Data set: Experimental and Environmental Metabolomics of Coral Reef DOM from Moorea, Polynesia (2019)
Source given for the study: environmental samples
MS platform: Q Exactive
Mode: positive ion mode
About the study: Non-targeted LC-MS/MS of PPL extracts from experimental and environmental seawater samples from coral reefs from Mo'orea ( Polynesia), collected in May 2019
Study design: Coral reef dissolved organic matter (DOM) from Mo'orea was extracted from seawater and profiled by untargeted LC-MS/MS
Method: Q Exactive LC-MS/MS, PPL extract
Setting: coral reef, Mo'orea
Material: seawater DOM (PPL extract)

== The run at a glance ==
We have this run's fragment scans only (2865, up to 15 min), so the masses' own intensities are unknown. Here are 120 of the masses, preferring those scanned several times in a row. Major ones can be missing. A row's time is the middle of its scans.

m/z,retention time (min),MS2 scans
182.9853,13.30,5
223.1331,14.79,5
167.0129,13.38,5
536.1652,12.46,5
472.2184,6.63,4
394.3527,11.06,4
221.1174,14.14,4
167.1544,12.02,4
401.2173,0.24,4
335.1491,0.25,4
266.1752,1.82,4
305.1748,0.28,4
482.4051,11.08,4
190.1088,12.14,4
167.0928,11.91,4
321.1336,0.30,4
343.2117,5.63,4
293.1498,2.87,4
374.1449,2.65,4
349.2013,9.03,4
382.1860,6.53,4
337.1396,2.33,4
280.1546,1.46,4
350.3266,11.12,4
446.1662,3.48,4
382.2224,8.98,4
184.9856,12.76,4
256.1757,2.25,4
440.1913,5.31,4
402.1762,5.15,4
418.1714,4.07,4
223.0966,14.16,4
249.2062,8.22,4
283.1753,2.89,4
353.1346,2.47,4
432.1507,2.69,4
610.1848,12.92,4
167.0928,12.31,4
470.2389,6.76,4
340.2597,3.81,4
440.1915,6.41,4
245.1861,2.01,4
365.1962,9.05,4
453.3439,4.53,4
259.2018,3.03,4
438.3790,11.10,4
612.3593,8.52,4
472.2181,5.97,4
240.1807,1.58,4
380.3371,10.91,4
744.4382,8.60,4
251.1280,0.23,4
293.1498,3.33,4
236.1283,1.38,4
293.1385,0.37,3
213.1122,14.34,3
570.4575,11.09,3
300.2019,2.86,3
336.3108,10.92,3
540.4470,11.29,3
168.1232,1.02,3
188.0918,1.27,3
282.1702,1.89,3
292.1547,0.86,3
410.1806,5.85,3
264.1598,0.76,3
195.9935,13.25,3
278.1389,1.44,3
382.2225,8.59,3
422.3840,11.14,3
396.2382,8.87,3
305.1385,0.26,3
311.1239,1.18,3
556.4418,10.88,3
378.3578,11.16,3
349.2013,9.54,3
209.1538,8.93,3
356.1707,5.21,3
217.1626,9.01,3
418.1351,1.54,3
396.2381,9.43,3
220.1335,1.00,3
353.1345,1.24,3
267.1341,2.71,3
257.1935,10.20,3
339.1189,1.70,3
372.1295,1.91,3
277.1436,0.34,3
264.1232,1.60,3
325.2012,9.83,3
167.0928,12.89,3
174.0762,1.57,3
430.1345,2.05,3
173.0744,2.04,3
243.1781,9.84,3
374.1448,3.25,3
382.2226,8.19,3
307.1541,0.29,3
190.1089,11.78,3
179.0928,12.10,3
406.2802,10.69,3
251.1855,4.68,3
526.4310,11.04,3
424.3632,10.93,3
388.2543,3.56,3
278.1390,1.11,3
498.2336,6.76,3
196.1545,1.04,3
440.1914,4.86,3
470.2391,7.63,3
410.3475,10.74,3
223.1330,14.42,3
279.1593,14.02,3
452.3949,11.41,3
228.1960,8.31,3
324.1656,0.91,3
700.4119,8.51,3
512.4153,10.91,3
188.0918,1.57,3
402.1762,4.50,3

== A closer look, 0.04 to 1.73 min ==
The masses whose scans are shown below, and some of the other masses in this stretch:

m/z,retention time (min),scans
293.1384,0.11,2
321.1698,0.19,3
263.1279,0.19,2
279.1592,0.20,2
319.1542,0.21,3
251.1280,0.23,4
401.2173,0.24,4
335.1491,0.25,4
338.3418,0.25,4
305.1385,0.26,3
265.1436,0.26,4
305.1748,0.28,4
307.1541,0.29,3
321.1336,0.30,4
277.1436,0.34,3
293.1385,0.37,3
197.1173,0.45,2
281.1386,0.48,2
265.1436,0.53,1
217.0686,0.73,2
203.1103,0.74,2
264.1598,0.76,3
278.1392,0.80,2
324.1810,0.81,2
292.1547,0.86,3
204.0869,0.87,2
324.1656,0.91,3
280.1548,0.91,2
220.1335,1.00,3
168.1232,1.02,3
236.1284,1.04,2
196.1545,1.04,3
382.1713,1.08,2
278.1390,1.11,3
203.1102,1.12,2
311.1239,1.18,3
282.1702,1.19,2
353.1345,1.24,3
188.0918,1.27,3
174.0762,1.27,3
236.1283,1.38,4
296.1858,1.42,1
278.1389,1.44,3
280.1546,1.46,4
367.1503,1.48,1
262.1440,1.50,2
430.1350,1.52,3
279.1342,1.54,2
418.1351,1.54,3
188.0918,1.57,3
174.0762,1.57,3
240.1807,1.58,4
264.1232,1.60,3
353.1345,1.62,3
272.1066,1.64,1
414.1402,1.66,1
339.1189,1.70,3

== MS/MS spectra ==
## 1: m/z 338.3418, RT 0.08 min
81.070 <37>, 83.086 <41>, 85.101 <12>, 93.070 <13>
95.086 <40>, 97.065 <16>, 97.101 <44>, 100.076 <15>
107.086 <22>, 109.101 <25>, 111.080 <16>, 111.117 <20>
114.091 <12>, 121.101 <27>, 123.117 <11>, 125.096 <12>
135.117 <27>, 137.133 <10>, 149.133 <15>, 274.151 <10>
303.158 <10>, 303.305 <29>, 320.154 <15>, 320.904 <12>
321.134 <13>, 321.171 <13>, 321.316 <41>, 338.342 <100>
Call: Likely formula C22H43NO ([M+H]+, ion C22H44NO+). Estimated probability 0.93. Class: Fatty Acyls.
Assigned peaks: 338.342 precursor; 321.316 C22H41O+; 303.305 C22H39+; 149.133 C11H17+; 137.133 C10H17+; 135.117 C10H15+; 125.096 C8H13O+; 123.117 C9H15+; 121.101 C9H13+; 114.091 C6H12NO+; 111.117 C8H15+; 111.080 C7H11O+; 109.101 C8H13+; 107.086 C8H11+; 100.076 C5H10NO+; 97.101 C7H13+; 97.065 C6H9O+; 95.086 C7H11+; 93.070 C7H9+; 85.101 C6H13+; 83.086 C6H11+; 81.070 C6H9+

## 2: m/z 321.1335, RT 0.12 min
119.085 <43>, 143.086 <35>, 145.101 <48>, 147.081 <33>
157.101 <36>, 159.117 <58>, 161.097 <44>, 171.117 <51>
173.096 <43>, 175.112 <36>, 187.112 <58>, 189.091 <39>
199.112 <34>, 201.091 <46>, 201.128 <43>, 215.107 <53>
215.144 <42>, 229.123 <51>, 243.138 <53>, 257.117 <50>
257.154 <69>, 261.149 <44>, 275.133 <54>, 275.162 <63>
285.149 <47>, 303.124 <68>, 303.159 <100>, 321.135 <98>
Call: Likely formula C17H20O6 ([M+H]+, ion C17H21O6+). Estimated probability 0.86.
Assigned peaks: 321.135 precursor; 303.124 C17H19O5+; 257.117 C16H17O3+; 243.138 C16H19O2+; 229.123 C15H17O2+; 215.144 C15H19O+; 215.107 C14H15O2+; 201.128 C14H17O+; 201.091 C13H13O2+; 199.112 C14H15O+; 189.091 C12H13O2+; 187.112 C13H15O+; 175.112 C12H15O+; 173.096 C12H13O+; 171.117 C13H15+; 161.097 C11H13O+; 159.117 C12H15+; 157.101 C12H13+; 147.081 C10H11O+; 145.101 C11H13+; 143.086 C11H11+; 119.085 C9H11+

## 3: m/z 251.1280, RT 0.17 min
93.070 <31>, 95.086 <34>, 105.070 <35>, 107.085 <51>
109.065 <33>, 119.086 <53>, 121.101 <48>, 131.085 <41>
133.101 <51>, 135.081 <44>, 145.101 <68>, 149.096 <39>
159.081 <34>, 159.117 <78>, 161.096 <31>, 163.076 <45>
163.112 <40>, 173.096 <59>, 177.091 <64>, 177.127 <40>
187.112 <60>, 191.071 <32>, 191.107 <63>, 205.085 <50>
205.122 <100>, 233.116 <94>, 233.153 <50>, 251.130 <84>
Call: Likely formula C14H18O4 ([M+H]+, ion C14H19O4+). Estimated probability 0.88.
Assigned peaks: 251.130 precursor; 205.122 C13H17O2+; 205.085 C12H13O3+; 191.107 C12H15O2+; 191.071 C11H11O3+; 187.112 C13H15O+; 177.127 C12H17O+; 177.091 C11H13O2+; 173.096 C12H13O+; 163.112 C11H15O+; 163.076 C10H11O2+; 161.096 C11H13O+; 159.117 C12H15+; 159.081 C11H11O+; 149.096 C10H13O+; 145.101 C11H13+; 135.081 C9H11O+; 133.101 C10H13+; 131.085 C10H11+; 121.101 C9H13+; 119.086 C9H11+; 109.065 C7H9O+; 107.085 C8H11+; 105.070 C8H9+; 95.086 C7H11+; 93.070 C7H9+

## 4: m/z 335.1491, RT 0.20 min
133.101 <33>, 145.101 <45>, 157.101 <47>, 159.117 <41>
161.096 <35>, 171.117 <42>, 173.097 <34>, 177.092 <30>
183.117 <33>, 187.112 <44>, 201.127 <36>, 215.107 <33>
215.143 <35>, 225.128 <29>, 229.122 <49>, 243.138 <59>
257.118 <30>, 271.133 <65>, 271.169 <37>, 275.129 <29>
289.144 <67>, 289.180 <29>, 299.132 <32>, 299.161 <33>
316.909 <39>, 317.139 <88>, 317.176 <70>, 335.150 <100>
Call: Likely formula C18H22O6 ([M+H]+, ion C18H23O6+). Estimated probability 0.74.
Assigned peaks: 335.150 precursor; 317.139 C18H21O5+; 289.144 C17H21O4+; 271.133 C17H19O3+; 257.118 C16H17O3+; 243.138 C16H19O2+; 229.122 C15H17O2+; 225.128 C16H17O+; 215.143 C15H19O+; 215.107 C14H15O2+; 201.127 C14H17O+; 187.112 C13H15O+; 183.117 C14H15+; 177.092 C11H13O2+; 173.097 C12H13O+; 171.117 C13H15+; 161.096 C11H13O+; 159.117 C12H15+; 157.101 C12H13+; 145.101 C11H13+; 133.101 C10H13+

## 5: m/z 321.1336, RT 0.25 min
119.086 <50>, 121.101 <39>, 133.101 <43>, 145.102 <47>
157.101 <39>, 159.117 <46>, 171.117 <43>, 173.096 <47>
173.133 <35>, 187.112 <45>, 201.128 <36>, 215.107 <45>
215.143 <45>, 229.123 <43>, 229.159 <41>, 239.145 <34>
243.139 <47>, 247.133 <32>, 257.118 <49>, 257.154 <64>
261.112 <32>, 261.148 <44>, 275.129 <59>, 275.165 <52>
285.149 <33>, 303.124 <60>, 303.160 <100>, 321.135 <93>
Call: Likely formula C17H20O6 ([M+H]+, ion C17H21O6+). Estimated probability 0.87.
Assigned peaks: 321.135 precursor; 275.129 C16H19O4+; 261.112 C15H17O4+; 257.118 C16H17O3+; 247.133 C15H19O3+; 243.139 C16H19O2+; 229.123 C15H17O2+; 215.143 C15H19O+; 215.107 C14H15O2+; 201.128 C14H17O+; 187.112 C13H15O+; 173.133 C13H17+; 173.096 C12H13O+; 171.117 C13H15+; 159.117 C12H15+; 157.101 C12H13+; 145.102 C11H13+; 133.101 C10H13+; 121.101 C9H13+; 119.086 C9H11+

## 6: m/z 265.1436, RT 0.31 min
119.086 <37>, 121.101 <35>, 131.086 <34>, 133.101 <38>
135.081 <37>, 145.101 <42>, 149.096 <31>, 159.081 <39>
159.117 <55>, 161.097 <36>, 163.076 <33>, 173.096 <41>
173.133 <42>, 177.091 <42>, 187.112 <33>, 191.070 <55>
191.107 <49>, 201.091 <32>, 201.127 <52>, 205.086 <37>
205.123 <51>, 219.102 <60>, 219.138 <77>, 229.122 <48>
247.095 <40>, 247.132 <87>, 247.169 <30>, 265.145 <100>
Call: [M+H]+ of C15H20O4; a weak lead is CC(C(=O)O)=C1CCC2(C)CCC(=O)C(C)C2C1=O or something close to it. Estimated probability 0.54.
Assigned peaks: 265.145 precursor; 247.132 C15H19O3+; 229.122 C15H17O2+; 219.138 C14H19O2+; 219.102 C13H15O3+; 205.123 C13H17O2+; 205.086 C12H13O3+; 201.127 C14H17O+; 201.091 C13H13O2+; 191.107 C12H15O2+; 191.070 C11H11O3+; 187.112 C13H15O+; 177.091 C11H13O2+; 173.133 C13H17+; 173.096 C12H13O+; 163.076 C10H11O2+; 161.097 C11H13O+; 159.117 C12H15+; 159.081 C11H11O+; 149.096 C10H13O+; 145.101 C11H13+; 135.081 C9H11O+; 133.101 C10H13+; 131.086 C10H11+; 121.101 C9H13+; 119.086 C9H11+
Possible structures (probability): CC(C(=O)O)=C1CCC2(C)CCC(=O)C(C)C2C1=O as [M+H]+ 0.50; artemisinin, CC1CCC2C(C)C(=O)OC3OC4(C)CCC1C32OO4 as [M+H-H2O]+ 0.09; C=C1C2OC(=O)C(C)C2CCC(C)C12CCC(=O)O2 as [M+H]+ 0.03; other 0.38

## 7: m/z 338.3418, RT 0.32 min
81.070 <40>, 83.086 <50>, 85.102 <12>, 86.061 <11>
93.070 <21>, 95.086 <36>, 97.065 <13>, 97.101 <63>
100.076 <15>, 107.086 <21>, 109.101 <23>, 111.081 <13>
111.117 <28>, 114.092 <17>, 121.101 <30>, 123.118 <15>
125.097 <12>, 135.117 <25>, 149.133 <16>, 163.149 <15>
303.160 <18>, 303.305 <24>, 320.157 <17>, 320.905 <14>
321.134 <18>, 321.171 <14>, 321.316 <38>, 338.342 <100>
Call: Likely formula C22H43NO ([M+H]+, ion C22H44NO+). Estimated probability 0.95. Class: Fatty Acyls.
Assigned peaks: 338.342 precursor; 321.316 C22H41O+; 303.305 C22H39+; 163.149 C12H19+; 149.133 C11H17+; 135.117 C10H15+; 125.097 C8H13O+; 123.118 C9H15+; 121.101 C9H13+; 114.092 C6H12NO+; 111.117 C8H15+; 111.081 C7H11O+; 109.101 C8H13+; 107.086 C8H11+; 100.076 C5H10NO+; 97.101 C7H13+; 97.065 C6H9O+; 95.086 C7H11+; 93.070 C7H9+; 86.061 C4H8NO+; 85.102 C6H13+; 83.086 C6H11+; 81.070 C6H9+

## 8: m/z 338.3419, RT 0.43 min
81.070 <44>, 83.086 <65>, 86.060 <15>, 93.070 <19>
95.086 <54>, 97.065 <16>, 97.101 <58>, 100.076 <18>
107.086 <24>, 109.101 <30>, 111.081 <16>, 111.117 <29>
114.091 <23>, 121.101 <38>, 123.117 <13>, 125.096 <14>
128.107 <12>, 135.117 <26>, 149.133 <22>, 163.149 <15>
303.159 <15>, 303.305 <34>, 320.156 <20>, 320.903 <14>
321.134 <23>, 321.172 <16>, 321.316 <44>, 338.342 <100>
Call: Likely formula C22H43NO ([M+H]+, ion C22H44NO+). Estimated probability 0.95. Class: Fatty Acyls.
Assigned peaks: 338.342 precursor; 321.316 C22H41O+; 303.305 C22H39+; 163.149 C12H19+; 149.133 C11H17+; 135.117 C10H15+; 128.107 C7H14NO+; 125.096 C8H13O+; 123.117 C9H15+; 121.101 C9H13+; 114.091 C6H12NO+; 111.117 C8H15+; 111.081 C7H11O+; 109.101 C8H13+; 107.086 C8H11+; 100.076 C5H10NO+; 97.101 C7H13+; 97.065 C6H9O+; 95.086 C7H11+; 93.070 C7H9+; 86.060 C4H8NO+; 83.086 C6H11+; 81.070 C6H9+

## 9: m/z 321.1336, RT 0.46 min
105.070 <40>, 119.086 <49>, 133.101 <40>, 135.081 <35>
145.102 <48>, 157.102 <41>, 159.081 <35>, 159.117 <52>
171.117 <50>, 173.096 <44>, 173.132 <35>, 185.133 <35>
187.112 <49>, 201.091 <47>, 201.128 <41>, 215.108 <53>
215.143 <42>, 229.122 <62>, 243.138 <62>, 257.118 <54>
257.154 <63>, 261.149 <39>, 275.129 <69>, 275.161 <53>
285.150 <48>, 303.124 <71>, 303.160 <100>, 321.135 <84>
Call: Likely formula C17H20O6 ([M+H]+, ion C17H21O6+). Estimated probability 0.87.
Assigned peaks: 321.135 precursor; 275.129 C16H19O4+; 257.118 C16H17O3+; 243.138 C16H19O2+; 229.122 C15H17O2+; 215.143 C15H19O+; 215.108 C14H15O2+; 201.128 C14H17O+; 201.091 C13H13O2+; 187.112 C13H15O+; 185.133 C14H17+; 173.132 C13H17+; 173.096 C12H13O+; 171.117 C13H15+; 159.117 C12H15+; 159.081 C11H11O+; 157.102 C12H13+; 145.102 C11H13+; 135.081 C9H11O+; 133.101 C10H13+; 119.086 C9H11+; 105.070 C8H9+

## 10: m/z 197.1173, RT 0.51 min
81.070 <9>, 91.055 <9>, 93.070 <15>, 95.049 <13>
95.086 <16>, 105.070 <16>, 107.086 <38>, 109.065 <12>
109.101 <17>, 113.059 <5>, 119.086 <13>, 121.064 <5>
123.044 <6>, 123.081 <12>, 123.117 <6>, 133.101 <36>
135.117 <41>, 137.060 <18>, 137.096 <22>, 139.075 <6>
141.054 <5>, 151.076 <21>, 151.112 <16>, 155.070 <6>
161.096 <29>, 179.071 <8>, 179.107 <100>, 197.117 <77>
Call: Likely Loliolide, CC1(C)CC(O)CC2(C)OC(=O)C=C12 or a close isomer (C11H16O3, [M+H]+). Estimated probability 0.79. Class: Benzofurans.
Assigned peaks: 197.117 precursor; 179.107 C11H15O2+; 161.096 C11H13O+; 155.070 C8H11O3+; 151.112 C10H15O+; 151.076 C9H11O2+; 141.054 C7H9O3+; 139.075 C8H11O2+; 137.096 C9H13O+; 137.060 C8H9O2+; 135.117 C10H15+; 133.101 C10H13+; 123.117 C9H15+; 123.081 C8H11O+; 123.044 C7H7O2+; 121.064 C8H9O+; 119.086 C9H11+; 113.059 C6H9O2+; 109.101 C8H13+; 109.065 C7H9O+; 107.086 C8H11+; 105.070 C8H9+; 95.086 C7H11+; 95.049 C6H7O+; 93.070 C7H9+; 91.055 C7H7+; 81.070 C6H9+
Possible structures for C11H16O3 [M+H]+ (probability): Loliolide, CC1(C)CC(O)CC2(C)OC(=O)C=C12 0.41; other 0.59

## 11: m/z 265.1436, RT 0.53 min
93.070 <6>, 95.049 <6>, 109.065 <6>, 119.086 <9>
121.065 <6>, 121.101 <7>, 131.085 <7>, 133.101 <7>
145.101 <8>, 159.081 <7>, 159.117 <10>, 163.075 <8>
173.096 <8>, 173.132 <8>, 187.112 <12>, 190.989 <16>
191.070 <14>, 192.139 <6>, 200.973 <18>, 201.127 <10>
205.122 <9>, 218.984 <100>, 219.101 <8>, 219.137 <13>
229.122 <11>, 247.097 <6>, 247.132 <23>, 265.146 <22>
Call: Likely formula C15H20O4 ([M+H]+, ion C15H21O4+). Some main peaks are unassigned, so the spectrum may be mixed.

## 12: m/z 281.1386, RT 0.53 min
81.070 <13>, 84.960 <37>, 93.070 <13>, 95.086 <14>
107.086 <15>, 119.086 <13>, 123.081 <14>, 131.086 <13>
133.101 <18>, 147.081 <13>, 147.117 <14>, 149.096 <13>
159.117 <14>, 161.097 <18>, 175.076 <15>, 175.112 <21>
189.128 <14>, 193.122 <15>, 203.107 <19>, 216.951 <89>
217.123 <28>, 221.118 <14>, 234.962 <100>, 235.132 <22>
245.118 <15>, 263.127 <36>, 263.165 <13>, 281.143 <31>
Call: Likely formula C15H20O5 ([M+H]+, ion C15H21O5+). Estimated probability 0.86.
Assigned peaks: 245.118 C15H17O3+; 221.118 C13H17O3+; 217.123 C14H17O2+; 203.107 C13H15O2+; 193.122 C12H17O2+; 189.128 C13H17O+; 175.112 C12H15O+; 175.076 C11H11O2+; 161.097 C11H13O+; 159.117 C12H15+; 149.096 C10H13O+; 147.117 C11H15+; 147.081 C10H11O+; 133.101 C10H13+; 131.086 C10H11+; 123.081 C8H11O+; 119.086 C9H11+; 107.086 C8H11+; 95.086 C7H11+; 93.070 C7H9+; 81.070 C6H9+

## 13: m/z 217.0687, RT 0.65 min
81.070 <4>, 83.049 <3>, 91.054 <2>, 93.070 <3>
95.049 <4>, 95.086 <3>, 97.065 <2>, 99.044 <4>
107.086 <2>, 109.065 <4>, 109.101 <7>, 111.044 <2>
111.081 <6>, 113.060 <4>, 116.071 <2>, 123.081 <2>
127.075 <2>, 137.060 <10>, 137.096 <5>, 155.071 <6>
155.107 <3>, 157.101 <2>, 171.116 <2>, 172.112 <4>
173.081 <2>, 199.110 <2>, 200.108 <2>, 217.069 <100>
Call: Ion formula probably C7H14NaO6+. This scan alone may not settle the call.

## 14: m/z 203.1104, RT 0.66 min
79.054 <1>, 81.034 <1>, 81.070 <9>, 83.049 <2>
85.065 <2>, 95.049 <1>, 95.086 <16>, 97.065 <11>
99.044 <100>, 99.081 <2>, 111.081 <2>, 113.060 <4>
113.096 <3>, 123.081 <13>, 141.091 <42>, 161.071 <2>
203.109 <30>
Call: Ion formula probably C10H19O2S+. Estimated probability 0.82.
Assigned peaks: 203.109 precursor; 141.091 C8H13O2+; 123.081 C8H11O+; 99.044 C5H7O2+; 97.065 C6H9O+; 95.086 C7H11+; 81.070 C6H9+

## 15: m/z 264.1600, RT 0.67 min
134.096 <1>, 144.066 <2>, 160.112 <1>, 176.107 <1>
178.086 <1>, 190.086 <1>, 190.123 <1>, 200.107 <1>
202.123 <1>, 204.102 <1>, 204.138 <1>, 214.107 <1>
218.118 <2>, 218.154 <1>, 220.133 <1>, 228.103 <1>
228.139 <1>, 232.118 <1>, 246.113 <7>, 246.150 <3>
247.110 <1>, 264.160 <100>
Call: Composition C15H22NO3+; not identified further. Estimated probability 0.95.
Assigned peaks: 264.160 precursor; 246.150 C15H20NO2+; 228.139 C15H18NO+; 220.133 C13H18NO2+; 218.154 C14H20NO+; 218.118 C13H16NO2+; 204.138 C13H18NO+; 204.102 C12H14NO2+; 202.123 C13H16NO+; 200.107 C13H14NO+; 190.123 C12H16NO+; 190.086 C11H12NO2+; 178.086 C10H12NO2+; 176.107 C11H14NO+; 160.112 C11H14N+; 144.066 C6H10NO3+; 134.096 C9H12N+

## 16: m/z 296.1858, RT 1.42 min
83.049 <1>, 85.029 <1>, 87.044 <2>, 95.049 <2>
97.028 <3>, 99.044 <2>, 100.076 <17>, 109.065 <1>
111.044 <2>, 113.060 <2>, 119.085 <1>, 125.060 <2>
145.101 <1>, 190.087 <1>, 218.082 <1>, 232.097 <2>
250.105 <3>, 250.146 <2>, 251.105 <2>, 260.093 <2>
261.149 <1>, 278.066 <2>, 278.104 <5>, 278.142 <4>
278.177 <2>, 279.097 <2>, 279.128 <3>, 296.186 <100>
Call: Composition C16H26NO4+; not identified further. Estimated probability 0.98.
Assigned peaks: 296.186 precursor; 261.149 C16H21O3+; 145.101 C11H13+; 125.060 C7H9O2+; 119.085 C9H11+; 113.060 C6H9O2+; 111.044 C6H7O2+; 109.065 C7H9O+; 100.076 C5H10NO+; 99.044 C5H7O2+; 97.028 C5H5O2+; 95.049 C6H7O+; 87.044 C4H7O2+; 85.029 C4H5O2+; 83.049 C5H7O+

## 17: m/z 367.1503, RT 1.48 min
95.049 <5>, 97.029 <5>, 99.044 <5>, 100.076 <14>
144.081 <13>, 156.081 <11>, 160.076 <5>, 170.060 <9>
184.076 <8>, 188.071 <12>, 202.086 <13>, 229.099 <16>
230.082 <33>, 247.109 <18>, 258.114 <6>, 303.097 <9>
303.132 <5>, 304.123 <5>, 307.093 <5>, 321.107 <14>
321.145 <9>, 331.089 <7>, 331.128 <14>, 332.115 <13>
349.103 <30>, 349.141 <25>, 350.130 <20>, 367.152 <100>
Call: Likely formula C17H22N2O7 ([M+H]+, ion C17H23N2O7+). Estimated probability 0.95.
Assigned peaks: 367.152 precursor; 349.141 C17H21N2O6+; 331.128 C17H19N2O5+; 321.145 C16H21N2O5+; 307.093 C14H15N2O6+; 303.132 C13H21NO7+•; 303.097 C15H15N2O5+; 258.114 C15H16NO3+; 247.109 C13H15N2O3+; 230.082 C13H12NO3+; 202.086 C12H12NO2+; 188.071 C11H10NO2+; 184.076 C12H10NO+; 170.060 C11H8NO+; 160.076 C10H10NO+; 156.081 C11H10N+; 144.081 C10H10N+; 100.076 C5H10NO+; 99.044 C5H7O2+; 97.029 C5H5O2+; 95.049 C6H7O+

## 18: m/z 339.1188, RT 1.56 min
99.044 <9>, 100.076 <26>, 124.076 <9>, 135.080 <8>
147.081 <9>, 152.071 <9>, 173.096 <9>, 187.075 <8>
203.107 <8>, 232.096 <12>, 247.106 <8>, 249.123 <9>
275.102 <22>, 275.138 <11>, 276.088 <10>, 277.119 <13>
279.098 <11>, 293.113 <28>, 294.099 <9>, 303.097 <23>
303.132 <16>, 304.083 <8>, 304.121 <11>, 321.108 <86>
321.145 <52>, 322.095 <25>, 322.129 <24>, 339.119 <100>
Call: Composition C15H19N2O7+; not identified further. Estimated probability 0.95.
Assigned peaks: 339.119 precursor; 321.108 C15H17N2O6+; 293.113 C14H17N2O5+; 279.098 C13H15N2O5+; 277.119 C14H17N2O4+; 276.088 C14H14NO5+; 275.102 C14H15N2O4+; 249.123 C13H17N2O3+; 232.096 C13H14NO3+; 203.107 C13H15O2+; 187.075 C12H11O2+; 173.096 C12H13O+; 152.071 C8H10NO2+; 147.081 C10H11O+; 135.080 C9H11O+; 124.076 C7H10NO+; 100.076 C5H10NO+; 99.044 C5H7O2+

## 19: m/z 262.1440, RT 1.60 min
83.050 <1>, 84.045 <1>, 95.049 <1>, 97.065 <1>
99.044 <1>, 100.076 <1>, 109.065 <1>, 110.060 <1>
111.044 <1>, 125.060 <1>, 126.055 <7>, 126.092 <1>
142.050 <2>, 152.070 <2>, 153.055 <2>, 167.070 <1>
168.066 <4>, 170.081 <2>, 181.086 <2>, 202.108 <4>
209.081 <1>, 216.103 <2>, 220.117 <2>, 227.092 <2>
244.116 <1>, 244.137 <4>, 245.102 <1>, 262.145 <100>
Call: Composition C15H20NO3+; not identified further. Estimated probability 0.91.
Assigned peaks: 262.145 precursor; 216.103 C13H14NO2+; 181.086 C10H13O3+; 170.081 C8H12NO3+; 168.066 C8H10NO3+; 167.070 C9H11O3+; 153.055 C8H9O3+; 152.070 C8H10NO2+; 142.050 C6H8NO3+; 126.092 C7H12NO+; 126.055 C6H8NO2+; 125.060 C7H9O2+; 111.044 C6H7O2+; 110.060 C6H8NO+; 109.065 C7H9O+; 100.076 C5H10NO+; 99.044 C5H7O2+; 97.065 C6H9O+; 95.049 C6H7O+; 84.045 C4H6NO+; 83.050 C5H7O+

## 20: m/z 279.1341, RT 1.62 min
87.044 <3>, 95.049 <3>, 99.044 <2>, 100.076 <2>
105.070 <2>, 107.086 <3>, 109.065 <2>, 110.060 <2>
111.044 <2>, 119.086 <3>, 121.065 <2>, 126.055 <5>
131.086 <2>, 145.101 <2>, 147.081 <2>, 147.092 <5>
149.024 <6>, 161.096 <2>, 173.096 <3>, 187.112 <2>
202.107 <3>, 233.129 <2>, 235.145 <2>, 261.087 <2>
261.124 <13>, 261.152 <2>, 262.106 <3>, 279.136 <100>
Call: Ion formula probably C14H19N2O4+. Estimated probability 0.89.
Assigned peaks: 279.136 precursor; 261.124 C14H17N2O3+; 235.145 C13H19N2O2+; 233.129 C13H17N2O2+; 202.107 C9H16NO4+; 187.112 C13H15O+; 173.096 C12H13O+; 161.096 C11H13O+; 149.024 C8H5O3+; 147.092 C9H11N2+; 147.081 C10H11O+; 145.101 C11H13+; 131.086 C10H11+; 126.055 C6H8NO2+; 121.065 C8H9O+; 119.086 C9H11+; 111.044 C6H7O2+; 110.060 C6H8NO+; 109.065 C7H9O+; 107.086 C8H11+; 105.070 C8H9+; 100.076 C5H10NO+; 99.044 C5H7O2+; 95.049 C6H7O+; 87.044 C4H7O2+

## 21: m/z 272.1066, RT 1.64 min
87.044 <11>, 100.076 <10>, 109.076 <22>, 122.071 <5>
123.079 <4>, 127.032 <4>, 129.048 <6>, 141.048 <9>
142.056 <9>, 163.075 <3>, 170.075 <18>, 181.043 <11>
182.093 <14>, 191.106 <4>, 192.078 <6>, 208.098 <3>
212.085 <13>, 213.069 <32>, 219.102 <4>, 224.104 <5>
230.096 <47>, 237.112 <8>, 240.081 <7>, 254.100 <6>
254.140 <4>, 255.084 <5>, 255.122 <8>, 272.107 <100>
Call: Likely formula C11H17N3O3S ([M+H]+, ion C11H18N3O3S+). Estimated probability 0.95. Class: Carboxylic acids and derivatives.
Assigned peaks: 272.107 precursor; 240.081 C10H14N3O2S+; 230.096 C9H16N3O2S+; 224.104 C10H14N3O3+; 213.069 C9H13N2O2S+; 212.085 C9H14N3OS+; 208.098 C11H14NO3+; 182.093 C8H12N3O2+; 181.043 C8H9N2OS+; 170.075 C7H12N3S+; 163.075 C10H11O2+; 141.048 C6H9N2S+; 129.048 C5H9N2S+; 127.032 C5H7N2S+; 122.071 C6H8N3+; 109.076 C6H9N2+; 100.076 C5H10NO+; 87.044 C4H7O2+
Possible structures for C11H17N3O3S [M+H]+ (probability): COC(=O)C(Cc1c(SC)ncn1C)NC(C)=O (in silico) 0.11; other 0.89

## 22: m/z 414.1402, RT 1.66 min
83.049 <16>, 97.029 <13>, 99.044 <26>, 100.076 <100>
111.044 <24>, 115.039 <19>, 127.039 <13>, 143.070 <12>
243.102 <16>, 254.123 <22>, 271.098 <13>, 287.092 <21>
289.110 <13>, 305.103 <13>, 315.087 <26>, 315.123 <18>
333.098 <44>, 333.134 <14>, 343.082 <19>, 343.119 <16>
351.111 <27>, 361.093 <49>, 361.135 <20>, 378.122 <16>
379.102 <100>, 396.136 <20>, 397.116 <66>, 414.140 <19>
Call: Composition C18H24NO10+; not identified further. Estimated probability 0.99.
Assigned peaks: 414.140 precursor; 379.102 C18H19O9+; 361.093 C18H17O8+; 343.082 C18H15O7+; 333.098 C17H17O7+; 315.087 C17H15O6+; 305.103 C16H17O6+; 287.092 C16H15O5+; 243.102 C15H15O3+; 143.070 C7H11O3+; 127.039 C6H7O3+; 115.039 C5H7O3+; 111.044 C6H7O2+; 99.044 C5H7O2+; 97.029 C5H5O2+; 83.049 C5H7O+

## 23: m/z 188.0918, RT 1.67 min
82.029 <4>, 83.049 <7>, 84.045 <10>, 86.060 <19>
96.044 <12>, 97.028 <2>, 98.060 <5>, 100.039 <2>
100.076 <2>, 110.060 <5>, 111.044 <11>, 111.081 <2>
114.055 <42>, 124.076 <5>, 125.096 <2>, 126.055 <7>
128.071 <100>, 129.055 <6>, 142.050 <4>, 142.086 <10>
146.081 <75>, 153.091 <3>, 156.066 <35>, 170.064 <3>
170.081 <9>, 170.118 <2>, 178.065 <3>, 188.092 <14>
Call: Composition C8H14NO4+; not identified further. Estimated probability 1.00. Class: Organooxygen compounds.
Assigned peaks: 188.092 precursor; 170.081 C8H12NO3+; 156.066 C7H10NO3+; 146.081 C6H12NO3+; 142.086 C7H12NO2+; 129.055 C6H9O3+; 128.071 C6H10NO2+; 126.055 C6H8NO2+; 124.076 C7H10NO+; 114.055 C5H8NO2+; 111.044 C6H7O2+; 110.060 C6H8NO+; 98.060 C5H8NO+; 96.044 C5H6NO+; 86.060 C4H8NO+; 84.045 C4H6NO+; 83.049 C5H7O+; 82.029 C4H4NO+

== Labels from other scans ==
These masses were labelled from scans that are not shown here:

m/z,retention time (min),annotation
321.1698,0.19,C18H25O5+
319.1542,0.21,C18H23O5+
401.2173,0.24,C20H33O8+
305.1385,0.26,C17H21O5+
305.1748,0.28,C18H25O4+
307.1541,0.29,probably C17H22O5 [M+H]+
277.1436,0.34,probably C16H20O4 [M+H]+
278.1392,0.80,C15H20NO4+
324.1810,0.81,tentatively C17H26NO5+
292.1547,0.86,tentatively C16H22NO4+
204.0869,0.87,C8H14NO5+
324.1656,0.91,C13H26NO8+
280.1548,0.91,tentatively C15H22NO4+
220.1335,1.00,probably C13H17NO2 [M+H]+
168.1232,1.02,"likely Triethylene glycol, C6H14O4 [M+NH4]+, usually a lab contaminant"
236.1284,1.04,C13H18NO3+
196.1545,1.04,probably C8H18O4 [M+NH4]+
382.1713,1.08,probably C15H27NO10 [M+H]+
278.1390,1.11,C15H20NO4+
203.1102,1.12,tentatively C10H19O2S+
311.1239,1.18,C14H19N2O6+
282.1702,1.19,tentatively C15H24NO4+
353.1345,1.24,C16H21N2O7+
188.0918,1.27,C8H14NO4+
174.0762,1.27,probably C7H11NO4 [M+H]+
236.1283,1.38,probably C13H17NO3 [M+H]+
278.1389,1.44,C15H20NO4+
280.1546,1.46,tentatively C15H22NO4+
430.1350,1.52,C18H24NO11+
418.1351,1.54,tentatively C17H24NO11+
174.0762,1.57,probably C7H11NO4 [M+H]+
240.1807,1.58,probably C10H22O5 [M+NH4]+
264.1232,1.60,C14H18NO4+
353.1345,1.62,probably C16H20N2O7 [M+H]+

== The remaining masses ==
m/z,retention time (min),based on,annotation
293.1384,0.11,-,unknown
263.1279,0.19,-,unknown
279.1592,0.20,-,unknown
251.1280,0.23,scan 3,probably C14H18O4 [M+H]+
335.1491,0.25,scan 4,probably C18H22O6 [M+H]+
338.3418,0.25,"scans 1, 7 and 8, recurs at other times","probably C22H43NO [M+H]+ (perhaps background, or a peak's tail)"
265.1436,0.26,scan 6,"tentatively CC(C(=O)O)=C1CCC2(C)CCC(=O)C(C)C2C1=O or an isomer, C15H20O4 [M+H]+"
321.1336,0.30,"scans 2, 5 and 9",probably C17H20O6 [M+H]+
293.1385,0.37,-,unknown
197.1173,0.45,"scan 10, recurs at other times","likely Loliolide or an isomer, C11H16O3 [M+H]+ (perhaps background, or a peak's tail)"
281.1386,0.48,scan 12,probably C15H20O5 [M+H]+
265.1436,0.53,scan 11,probably C15H20O4 [M+H]+ (the spectrum may be mixed)
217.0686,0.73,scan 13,tentatively C7H14NaO6+
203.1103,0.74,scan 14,tentatively C10H19O2S+
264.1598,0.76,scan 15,C15H22NO3+
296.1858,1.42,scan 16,C16H26NO4+
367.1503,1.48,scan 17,probably C17H22N2O7 [M+H]+
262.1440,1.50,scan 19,C15H20NO3+
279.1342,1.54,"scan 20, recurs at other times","tentatively C14H19N2O4+ (perhaps background, or a peak's tail)"
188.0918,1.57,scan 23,C8H14NO4+
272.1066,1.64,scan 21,probably C11H17N3O3S [M+H]+
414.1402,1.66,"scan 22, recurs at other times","C18H24NO10+ (perhaps background, or a peak's tail)"
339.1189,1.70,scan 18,C15H19N2O7+